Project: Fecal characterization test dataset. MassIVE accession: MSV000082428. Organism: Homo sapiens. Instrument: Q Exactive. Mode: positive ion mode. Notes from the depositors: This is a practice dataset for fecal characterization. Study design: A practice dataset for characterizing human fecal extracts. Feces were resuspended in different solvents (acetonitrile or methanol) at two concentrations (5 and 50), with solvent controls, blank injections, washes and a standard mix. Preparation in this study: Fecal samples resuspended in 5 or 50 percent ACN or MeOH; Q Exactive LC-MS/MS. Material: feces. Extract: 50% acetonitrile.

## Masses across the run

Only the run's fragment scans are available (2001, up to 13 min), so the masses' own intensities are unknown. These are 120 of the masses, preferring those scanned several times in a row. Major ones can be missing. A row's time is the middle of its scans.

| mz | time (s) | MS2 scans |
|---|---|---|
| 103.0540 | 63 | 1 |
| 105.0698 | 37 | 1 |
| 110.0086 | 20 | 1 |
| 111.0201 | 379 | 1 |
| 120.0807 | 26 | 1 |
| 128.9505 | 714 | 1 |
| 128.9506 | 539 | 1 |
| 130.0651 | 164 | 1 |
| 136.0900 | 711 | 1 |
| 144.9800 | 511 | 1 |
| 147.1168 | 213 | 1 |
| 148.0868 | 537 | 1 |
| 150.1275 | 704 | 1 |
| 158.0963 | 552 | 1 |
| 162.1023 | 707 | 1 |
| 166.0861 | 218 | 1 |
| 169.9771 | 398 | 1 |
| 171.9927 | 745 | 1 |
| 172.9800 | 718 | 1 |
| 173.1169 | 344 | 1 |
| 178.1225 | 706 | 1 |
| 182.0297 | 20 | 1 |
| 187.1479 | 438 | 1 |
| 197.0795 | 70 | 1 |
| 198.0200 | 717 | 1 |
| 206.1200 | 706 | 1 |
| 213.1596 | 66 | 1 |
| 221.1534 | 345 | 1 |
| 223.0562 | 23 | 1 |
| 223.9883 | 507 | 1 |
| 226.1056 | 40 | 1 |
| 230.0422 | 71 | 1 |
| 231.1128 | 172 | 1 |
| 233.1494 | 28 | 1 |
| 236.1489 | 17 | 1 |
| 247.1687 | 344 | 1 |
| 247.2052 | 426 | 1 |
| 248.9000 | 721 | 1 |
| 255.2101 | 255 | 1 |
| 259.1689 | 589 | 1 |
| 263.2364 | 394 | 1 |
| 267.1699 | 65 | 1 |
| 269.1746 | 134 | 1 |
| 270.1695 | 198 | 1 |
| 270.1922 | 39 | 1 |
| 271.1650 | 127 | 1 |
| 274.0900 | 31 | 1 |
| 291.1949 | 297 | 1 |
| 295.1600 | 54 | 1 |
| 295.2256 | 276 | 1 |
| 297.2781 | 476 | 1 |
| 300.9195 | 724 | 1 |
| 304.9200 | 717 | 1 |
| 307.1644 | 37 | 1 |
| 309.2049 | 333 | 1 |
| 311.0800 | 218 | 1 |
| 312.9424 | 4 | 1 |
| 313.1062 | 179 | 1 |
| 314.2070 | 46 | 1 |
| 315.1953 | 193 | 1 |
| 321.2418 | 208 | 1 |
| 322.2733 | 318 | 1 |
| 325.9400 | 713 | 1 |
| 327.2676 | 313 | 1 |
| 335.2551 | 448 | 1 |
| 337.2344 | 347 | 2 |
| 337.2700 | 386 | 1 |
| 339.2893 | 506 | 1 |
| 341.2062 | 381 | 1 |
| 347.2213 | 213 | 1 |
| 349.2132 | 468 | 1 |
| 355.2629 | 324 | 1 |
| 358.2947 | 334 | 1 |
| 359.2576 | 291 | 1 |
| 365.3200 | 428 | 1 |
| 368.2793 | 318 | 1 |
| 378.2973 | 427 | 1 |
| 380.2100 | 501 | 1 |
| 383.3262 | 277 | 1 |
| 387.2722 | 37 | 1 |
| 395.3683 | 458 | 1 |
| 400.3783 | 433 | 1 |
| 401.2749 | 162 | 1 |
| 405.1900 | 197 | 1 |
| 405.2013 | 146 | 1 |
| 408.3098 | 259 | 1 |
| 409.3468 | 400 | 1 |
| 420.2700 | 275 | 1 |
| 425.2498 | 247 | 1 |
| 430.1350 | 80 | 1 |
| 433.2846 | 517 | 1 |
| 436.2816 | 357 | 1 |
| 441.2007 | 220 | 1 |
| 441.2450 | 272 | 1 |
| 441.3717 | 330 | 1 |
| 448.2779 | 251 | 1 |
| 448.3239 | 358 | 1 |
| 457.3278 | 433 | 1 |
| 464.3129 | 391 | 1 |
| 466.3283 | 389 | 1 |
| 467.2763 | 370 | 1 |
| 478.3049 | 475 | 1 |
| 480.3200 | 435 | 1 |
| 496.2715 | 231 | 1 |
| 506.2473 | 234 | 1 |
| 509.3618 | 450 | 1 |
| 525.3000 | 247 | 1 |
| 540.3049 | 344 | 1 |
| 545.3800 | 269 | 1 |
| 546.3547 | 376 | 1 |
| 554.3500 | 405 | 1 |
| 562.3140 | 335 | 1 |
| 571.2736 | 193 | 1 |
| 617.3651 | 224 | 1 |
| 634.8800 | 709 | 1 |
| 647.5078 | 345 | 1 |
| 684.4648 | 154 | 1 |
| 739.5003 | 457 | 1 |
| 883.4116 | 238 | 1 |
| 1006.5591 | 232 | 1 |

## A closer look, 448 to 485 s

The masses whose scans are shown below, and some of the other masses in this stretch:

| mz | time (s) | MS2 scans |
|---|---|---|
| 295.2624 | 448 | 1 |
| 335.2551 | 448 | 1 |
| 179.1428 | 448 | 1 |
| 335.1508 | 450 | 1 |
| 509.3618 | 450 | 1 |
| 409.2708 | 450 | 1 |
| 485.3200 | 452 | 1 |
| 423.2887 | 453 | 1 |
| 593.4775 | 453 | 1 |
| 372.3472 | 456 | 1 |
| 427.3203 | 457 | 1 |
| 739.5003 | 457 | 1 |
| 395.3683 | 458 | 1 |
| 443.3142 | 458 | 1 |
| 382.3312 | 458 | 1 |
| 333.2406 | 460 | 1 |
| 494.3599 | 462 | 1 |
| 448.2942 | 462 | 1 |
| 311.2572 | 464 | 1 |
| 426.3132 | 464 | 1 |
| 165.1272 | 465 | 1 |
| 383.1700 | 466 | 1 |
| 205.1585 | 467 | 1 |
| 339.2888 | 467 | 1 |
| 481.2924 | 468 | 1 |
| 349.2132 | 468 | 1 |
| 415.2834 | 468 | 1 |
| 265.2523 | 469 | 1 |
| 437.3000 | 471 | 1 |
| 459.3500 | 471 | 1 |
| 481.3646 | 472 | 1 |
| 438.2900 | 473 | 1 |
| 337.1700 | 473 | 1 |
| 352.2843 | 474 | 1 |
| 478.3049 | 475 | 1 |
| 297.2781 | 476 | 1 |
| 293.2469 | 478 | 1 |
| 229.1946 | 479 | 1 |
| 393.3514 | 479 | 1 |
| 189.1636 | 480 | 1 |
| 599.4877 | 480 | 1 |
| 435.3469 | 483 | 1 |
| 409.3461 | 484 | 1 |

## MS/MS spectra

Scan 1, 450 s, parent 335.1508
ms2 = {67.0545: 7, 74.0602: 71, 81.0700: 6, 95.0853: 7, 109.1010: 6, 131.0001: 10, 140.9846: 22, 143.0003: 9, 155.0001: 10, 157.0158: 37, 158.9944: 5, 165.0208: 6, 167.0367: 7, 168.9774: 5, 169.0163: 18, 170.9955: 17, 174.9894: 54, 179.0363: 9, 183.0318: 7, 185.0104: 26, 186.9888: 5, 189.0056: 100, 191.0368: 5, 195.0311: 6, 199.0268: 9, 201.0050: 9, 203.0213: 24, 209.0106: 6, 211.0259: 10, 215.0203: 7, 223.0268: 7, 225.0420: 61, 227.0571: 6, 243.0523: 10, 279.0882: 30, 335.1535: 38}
Likely nickel adduct ion: NiC16H27N3O+. Confidence 0.84.

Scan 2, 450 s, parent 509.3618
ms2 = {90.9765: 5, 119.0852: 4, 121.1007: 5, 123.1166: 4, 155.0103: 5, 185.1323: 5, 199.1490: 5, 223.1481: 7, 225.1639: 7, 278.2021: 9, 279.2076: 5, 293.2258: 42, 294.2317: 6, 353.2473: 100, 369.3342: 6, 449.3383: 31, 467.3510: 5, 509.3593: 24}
Tentatively dehydropachymic acid, C=C(CCC(C(=O)O)C1C(O)CC2(C)C3=CCC4C(C)(CCC(OC(C)=O)C4(C)C)C3=CCC12C)C(C)C (C33H50O5, [M+H-H2O]+). Confidence 0.53.
Peak formulas, by exact mass:
509.3593 C33H49O4+ (precursor)
467.3510 C31H47O3+ (C2H2O lost)
353.2473 C24H33O2+
293.2258 C22H29+
225.1639 C17H21+
223.1481 C17H19+
185.1323 C14H17+
123.1166 C9H15+
121.1007 C9H13+
119.0852 C9H11+
Ranked candidates for C33H50O5 [M+H-H2O]+:
53% dehydropachymic acid, C=C(CCC(C(=O)O)C1C(O)CC2(C)C3=CCC4C(C)(CCC(OC(C)=O)C4(C)C)C3=CCC12C)C(C)C
47% not listed

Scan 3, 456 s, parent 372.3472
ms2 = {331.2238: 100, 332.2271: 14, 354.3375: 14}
Tentative composition C22H46NO3+. Much of the strong signal is not assigned to this ion.

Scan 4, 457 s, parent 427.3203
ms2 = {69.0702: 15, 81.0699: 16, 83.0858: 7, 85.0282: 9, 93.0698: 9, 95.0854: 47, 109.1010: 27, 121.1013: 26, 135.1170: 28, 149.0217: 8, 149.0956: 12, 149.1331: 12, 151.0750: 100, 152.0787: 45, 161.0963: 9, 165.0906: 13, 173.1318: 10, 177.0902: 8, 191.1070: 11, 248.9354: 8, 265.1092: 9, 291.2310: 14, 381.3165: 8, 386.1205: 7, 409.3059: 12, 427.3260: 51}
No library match. No formula scored well. Fragments with one fitting formula: 173.1318 C13H17+, 135.1170 C10H15+, 121.1013 C9H13+, 109.1010 C8H13+, 95.0854 C7H11+, 93.0698 C7H9+, 85.0282 C4H5O2+, 83.0858 C6H11+, 81.0699 C6H9+, 69.0702 C5H9+.

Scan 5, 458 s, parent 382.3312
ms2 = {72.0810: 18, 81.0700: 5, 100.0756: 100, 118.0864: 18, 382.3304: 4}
Tentatively the lipid FA 18:1 amide of valine (C23H43NO3, [M+H]+). Confidence 0.69.
Peak formulas, by exact mass:
382.3304 C23H44NO3+ (precursor)
118.0864 C5H12NO2+
100.0756 C5H10NO+
81.0700 C6H9+
72.0810 C4H10N+

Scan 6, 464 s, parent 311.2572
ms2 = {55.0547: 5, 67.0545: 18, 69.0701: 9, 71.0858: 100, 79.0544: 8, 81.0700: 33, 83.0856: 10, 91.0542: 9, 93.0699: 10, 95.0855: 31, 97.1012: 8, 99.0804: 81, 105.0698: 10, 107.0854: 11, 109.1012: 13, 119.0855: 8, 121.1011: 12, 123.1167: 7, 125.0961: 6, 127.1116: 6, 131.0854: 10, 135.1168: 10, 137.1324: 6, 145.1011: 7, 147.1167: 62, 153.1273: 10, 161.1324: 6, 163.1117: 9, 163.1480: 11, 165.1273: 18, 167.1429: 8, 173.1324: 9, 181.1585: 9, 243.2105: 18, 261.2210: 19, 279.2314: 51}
Tentatively the lipid FA 18:2;O methyl ester (C19H34O3, [M+H]+). Confidence 0.65.
Peak formulas, by exact mass:
279.2314 C18H31O2+ (CH4O lost)
261.2210 C18H29O+
243.2105 C18H27+
181.1585 C12H21O+
167.1429 C11H19O+
165.1273 C11H17O+
163.1480 C12H19+
163.1117 C11H15O+
161.1324 C12H17+
153.1273 C10H17O+
147.1167 C11H15+
145.1011 C11H13+
137.1324 C10H17+
135.1168 C10H15+
131.0854 C10H11+
127.1116 C8H15O+
125.0961 C8H13O+
123.1167 C9H15+
121.1011 C9H13+
119.0855 C9H11+
109.1012 C8H13+
107.0854 C8H11+
105.0698 C8H9+
99.0804 C6H11O+
97.1012 C7H13+
95.0855 C7H11+
93.0699 C7H9+
91.0542 C7H7+
83.0856 C6H11+
81.0700 C6H9+
79.0544 C6H7+
71.0858 C5H11+
69.0701 C5H9+
67.0545 C5H7+
55.0547 C4H7+

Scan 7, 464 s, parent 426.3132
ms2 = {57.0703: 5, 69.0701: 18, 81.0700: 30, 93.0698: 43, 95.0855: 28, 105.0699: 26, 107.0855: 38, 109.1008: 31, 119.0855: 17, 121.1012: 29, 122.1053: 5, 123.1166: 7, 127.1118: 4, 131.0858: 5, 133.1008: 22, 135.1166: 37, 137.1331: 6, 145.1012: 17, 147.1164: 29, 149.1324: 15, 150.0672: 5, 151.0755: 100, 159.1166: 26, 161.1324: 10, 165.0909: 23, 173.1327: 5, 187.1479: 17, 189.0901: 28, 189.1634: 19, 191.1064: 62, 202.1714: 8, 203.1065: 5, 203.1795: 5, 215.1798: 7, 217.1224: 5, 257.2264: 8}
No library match. No formula scored well. Fragments with one fitting formula: 173.1327 C13H17+, 161.1324 C12H17+, 159.1166 C12H15+, 151.0755 C9H11O2+, 149.1324 C11H17+, 147.1164 C11H15+, 145.1012 C11H13+, 135.1166 C10H15+, 133.1008 C10H13+, 123.1166 C9H15+, 121.1012 C9H13+, 119.0855 C9H11+, 109.1008 C8H13+, 107.0855 C8H11+, 105.0699 C8H9+, 95.0855 C7H11+, 93.0698 C7H9+, 81.0700 C6H9+, 69.0701 C5H9+.

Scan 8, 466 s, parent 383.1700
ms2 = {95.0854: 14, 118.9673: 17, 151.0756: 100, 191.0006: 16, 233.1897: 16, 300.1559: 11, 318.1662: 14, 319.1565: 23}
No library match. No formula scored well. Fragments with one fitting formula: 151.0756 C9H11O2+, 95.0854 C7H11+.

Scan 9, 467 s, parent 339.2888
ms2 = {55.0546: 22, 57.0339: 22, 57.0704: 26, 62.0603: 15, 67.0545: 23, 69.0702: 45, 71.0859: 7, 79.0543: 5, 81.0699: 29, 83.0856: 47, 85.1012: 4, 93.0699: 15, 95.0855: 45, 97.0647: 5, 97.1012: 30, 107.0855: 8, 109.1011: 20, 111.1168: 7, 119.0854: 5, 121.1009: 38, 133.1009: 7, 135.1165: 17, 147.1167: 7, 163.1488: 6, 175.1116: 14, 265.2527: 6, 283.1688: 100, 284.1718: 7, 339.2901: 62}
Ion formula C21H39O3+; adduct and structure open. Confidence 0.93.
Peak formulas, by exact mass:
339.2901 C21H39O3+ (precursor)
265.2527 C18H33O+ (C3H6O2 lost)
175.1116 C12H15O+
163.1488 C12H19+
147.1167 C11H15+
135.1165 C10H15+
133.1009 C10H13+
121.1009 C9H13+
119.0854 C9H11+
111.1168 C8H15+
109.1011 C8H13+
107.0855 C8H11+
97.1012 C7H13+
97.0647 C6H9O+
95.0855 C7H11+
93.0699 C7H9+
85.1012 C6H13+
83.0856 C6H11+
81.0699 C6H9+
79.0543 C6H7+
71.0859 C5H11+
69.0702 C5H9+
67.0545 C5H7+
57.0704 C4H9+
57.0339 C3H5O+
55.0546 C4H7+

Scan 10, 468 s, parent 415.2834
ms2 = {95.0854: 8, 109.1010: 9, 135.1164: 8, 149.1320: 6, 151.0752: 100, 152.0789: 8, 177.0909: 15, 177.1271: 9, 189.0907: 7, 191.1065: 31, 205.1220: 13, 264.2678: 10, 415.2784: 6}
C26H39O4+; most likely C26H38O4 as [M+H]+. No structure assigned. Confidence 0.90. Likely class: Prenol lipids.
Peak formulas, by exact mass:
205.1220 C13H17O2+
191.1065 C12H15O2+
189.0907 C12H13O2+
177.1271 C12H17O+
177.0909 C11H13O2+
151.0752 C9H11O2+
149.1320 C11H17+
135.1164 C10H15+
109.1010 C8H13+
95.0854 C7H11+
Ranked candidates for C26H38O4 [M+H]+:
15% COC(=O)CCC(C)=CCCC(C)=CCCC1(C)CCc2cc(O)c(C)c(C)c2O1 (in silico)
5% 11'-Carboxy-alpha-tocotrienol, CC(=CCCC1(C)CCc2c(C)c(O)c(C)c(C)c2O1)CCC=C(C)CCC(=O)O
3% COC(=O)CCC(C)=CCCC(C)=CCCC1(C)CCc2cc(OC)cc(C)c2O1 (in silico)
77% not listed

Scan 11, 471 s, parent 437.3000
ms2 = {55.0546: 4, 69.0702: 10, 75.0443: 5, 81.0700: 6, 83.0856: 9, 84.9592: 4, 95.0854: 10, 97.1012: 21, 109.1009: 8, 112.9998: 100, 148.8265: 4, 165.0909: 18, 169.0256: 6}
C22H46O6P+; most likely C22H45O6P as [M+H]+. No structure assigned. Confidence 0.80.
Peak formulas, by exact mass:
169.0256 C4H10O5P+
165.0909 C10H13O2+
112.9998 CH6O4P+
109.1009 C8H13+
97.1012 C7H13+
95.0854 C7H11+
83.0856 C6H11+
81.0700 C6H9+
75.0443 C3H7O2+
69.0702 C5H9+
55.0546 C4H7+
Ranked candidates for C22H45O6P [M+H]+:
18% CCCCCCCCC=CCCCCCCCCOCC(O)COP(=O)(O)OC (in silico)
82% not listed

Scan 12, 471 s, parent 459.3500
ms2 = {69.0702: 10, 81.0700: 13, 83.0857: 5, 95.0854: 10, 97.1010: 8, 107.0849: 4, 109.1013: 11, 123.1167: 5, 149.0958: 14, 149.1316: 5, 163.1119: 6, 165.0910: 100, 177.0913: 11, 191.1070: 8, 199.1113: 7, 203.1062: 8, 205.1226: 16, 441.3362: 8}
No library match. Formula candidates: C26H51O4S+ 0.43. Fragments with one fitting formula: 163.1119 C11H15O+, 149.0958 C10H13O+, 123.1167 C9H15+, 109.1013 C8H13+, 97.1010 C7H13+, 95.0854 C7H11+, 83.0857 C6H11+, 81.0700 C6H9+, 69.0702 C5H9+.

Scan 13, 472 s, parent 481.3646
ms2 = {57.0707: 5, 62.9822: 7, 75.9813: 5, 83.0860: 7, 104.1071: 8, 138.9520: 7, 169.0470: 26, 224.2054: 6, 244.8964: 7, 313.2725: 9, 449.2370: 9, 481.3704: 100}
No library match. No formula scored well. Fragments with one fitting formula: 104.1071 C5H14NO+, 83.0860 C6H11+.

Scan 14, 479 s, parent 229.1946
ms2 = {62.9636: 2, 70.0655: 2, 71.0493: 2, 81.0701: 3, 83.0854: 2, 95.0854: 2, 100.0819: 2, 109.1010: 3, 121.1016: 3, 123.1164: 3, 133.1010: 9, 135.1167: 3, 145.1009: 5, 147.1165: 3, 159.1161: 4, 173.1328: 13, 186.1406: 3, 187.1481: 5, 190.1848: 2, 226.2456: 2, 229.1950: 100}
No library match. No formula scored well. Neutral losses: C3H6 to 187.1481, C4H8 to 173.1328. Fragments with one fitting formula: 173.1328 C13H17+, 159.1161 C12H15+, 147.1165 C11H15+, 145.1009 C11H13+, 135.1167 C10H15+, 133.1010 C10H13+, 123.1164 C9H15+, 121.1016 C9H13+, 109.1010 C8H13+, 95.0854 C7H11+, 83.0854 C6H11+, 81.0701 C6H9+.

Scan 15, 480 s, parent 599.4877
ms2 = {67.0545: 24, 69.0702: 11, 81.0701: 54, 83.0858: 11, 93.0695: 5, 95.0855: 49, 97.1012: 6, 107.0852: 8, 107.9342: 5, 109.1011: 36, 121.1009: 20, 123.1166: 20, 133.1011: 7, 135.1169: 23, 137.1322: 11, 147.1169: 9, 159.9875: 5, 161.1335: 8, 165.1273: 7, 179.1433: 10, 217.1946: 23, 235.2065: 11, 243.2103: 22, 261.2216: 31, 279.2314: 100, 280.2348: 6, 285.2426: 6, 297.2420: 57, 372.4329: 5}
Tentative composition C35H67O7+.
Peak formulas, by exact mass:
297.2420 C18H33O3+
285.2426 C17H33O3+
279.2314 C18H31O2+
261.2216 C18H29O+
243.2103 C18H27+
217.1946 C16H25+
179.1433 C12H19O+
165.1273 C11H17O+
147.1169 C11H15+
137.1322 C10H17+
135.1169 C10H15+
133.1011 C10H13+
123.1166 C9H15+
121.1009 C9H13+
109.1011 C8H13+
107.0852 C8H11+
97.1012 C7H13+
95.0855 C7H11+
93.0695 C7H9+
83.0858 C6H11+
81.0701 C6H9+
69.0702 C5H9+
67.0545 C5H7+

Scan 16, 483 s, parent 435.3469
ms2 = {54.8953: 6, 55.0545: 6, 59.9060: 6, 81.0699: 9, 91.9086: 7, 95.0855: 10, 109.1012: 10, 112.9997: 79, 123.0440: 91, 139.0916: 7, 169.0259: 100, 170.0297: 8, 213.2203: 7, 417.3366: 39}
Ion formula C27H47O4+; adduct and structure open. Much of the strong signal is not assigned to this ion.

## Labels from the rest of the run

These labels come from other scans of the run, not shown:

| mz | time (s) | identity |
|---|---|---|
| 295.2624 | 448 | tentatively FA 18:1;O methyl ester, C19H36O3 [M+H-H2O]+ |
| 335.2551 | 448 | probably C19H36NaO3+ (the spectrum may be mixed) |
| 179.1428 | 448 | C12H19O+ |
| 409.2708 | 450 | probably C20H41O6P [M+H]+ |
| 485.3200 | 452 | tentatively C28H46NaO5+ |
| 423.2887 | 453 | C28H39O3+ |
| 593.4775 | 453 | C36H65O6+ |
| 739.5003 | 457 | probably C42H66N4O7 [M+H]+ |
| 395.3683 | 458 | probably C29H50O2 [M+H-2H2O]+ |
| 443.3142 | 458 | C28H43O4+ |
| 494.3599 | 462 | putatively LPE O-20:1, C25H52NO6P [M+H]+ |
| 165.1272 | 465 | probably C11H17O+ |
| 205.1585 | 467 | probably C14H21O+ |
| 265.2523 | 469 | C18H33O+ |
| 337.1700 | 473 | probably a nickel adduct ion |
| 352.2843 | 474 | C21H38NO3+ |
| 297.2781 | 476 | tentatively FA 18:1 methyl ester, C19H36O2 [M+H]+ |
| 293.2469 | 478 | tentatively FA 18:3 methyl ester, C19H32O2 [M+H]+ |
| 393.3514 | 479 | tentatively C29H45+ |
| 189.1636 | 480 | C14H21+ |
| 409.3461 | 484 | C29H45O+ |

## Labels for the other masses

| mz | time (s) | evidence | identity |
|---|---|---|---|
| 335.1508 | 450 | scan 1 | probably a nickel adduct ion |
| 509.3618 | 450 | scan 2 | tentatively dehydropachymic acid, C33H50O5 [M+H-H2O]+ |
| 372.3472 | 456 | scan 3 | tentatively C22H46NO3+ (the spectrum may be mixed) |
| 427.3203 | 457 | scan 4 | unknown |
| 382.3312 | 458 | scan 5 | tentatively FA 18:1 amide of valine, C23H43NO3 [M+H]+ |
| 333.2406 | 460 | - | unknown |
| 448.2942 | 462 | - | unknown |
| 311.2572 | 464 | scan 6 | tentatively FA 18:2;O methyl ester, C19H34O3 [M+H]+ |
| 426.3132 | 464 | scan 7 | unknown |
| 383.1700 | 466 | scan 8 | unknown |
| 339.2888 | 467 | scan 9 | C21H39O3+ |
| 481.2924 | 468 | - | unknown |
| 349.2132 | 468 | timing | probably [M+K]+ of the molecule that gives 311.2572 (tentatively FA 18:2;O methyl ester) |
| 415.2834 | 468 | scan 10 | probably C26H38O4 [M+H]+ |
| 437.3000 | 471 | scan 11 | probably C22H45O6P [M+H]+ |
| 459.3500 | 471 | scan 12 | unknown |
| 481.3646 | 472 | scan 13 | unknown |
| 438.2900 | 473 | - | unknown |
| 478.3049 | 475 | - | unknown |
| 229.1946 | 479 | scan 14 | unknown |
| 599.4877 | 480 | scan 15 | tentatively C35H67O7+ |
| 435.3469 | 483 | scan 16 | probably C27H47O4+ (the spectrum may be mixed) |

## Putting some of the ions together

- At 464 s, 2 masses probably come from one molecule, tentatively FA 18:2;O methyl ester (C19H34O3): 311.2572 [M+H]+ and 349.2132 [M+K]+.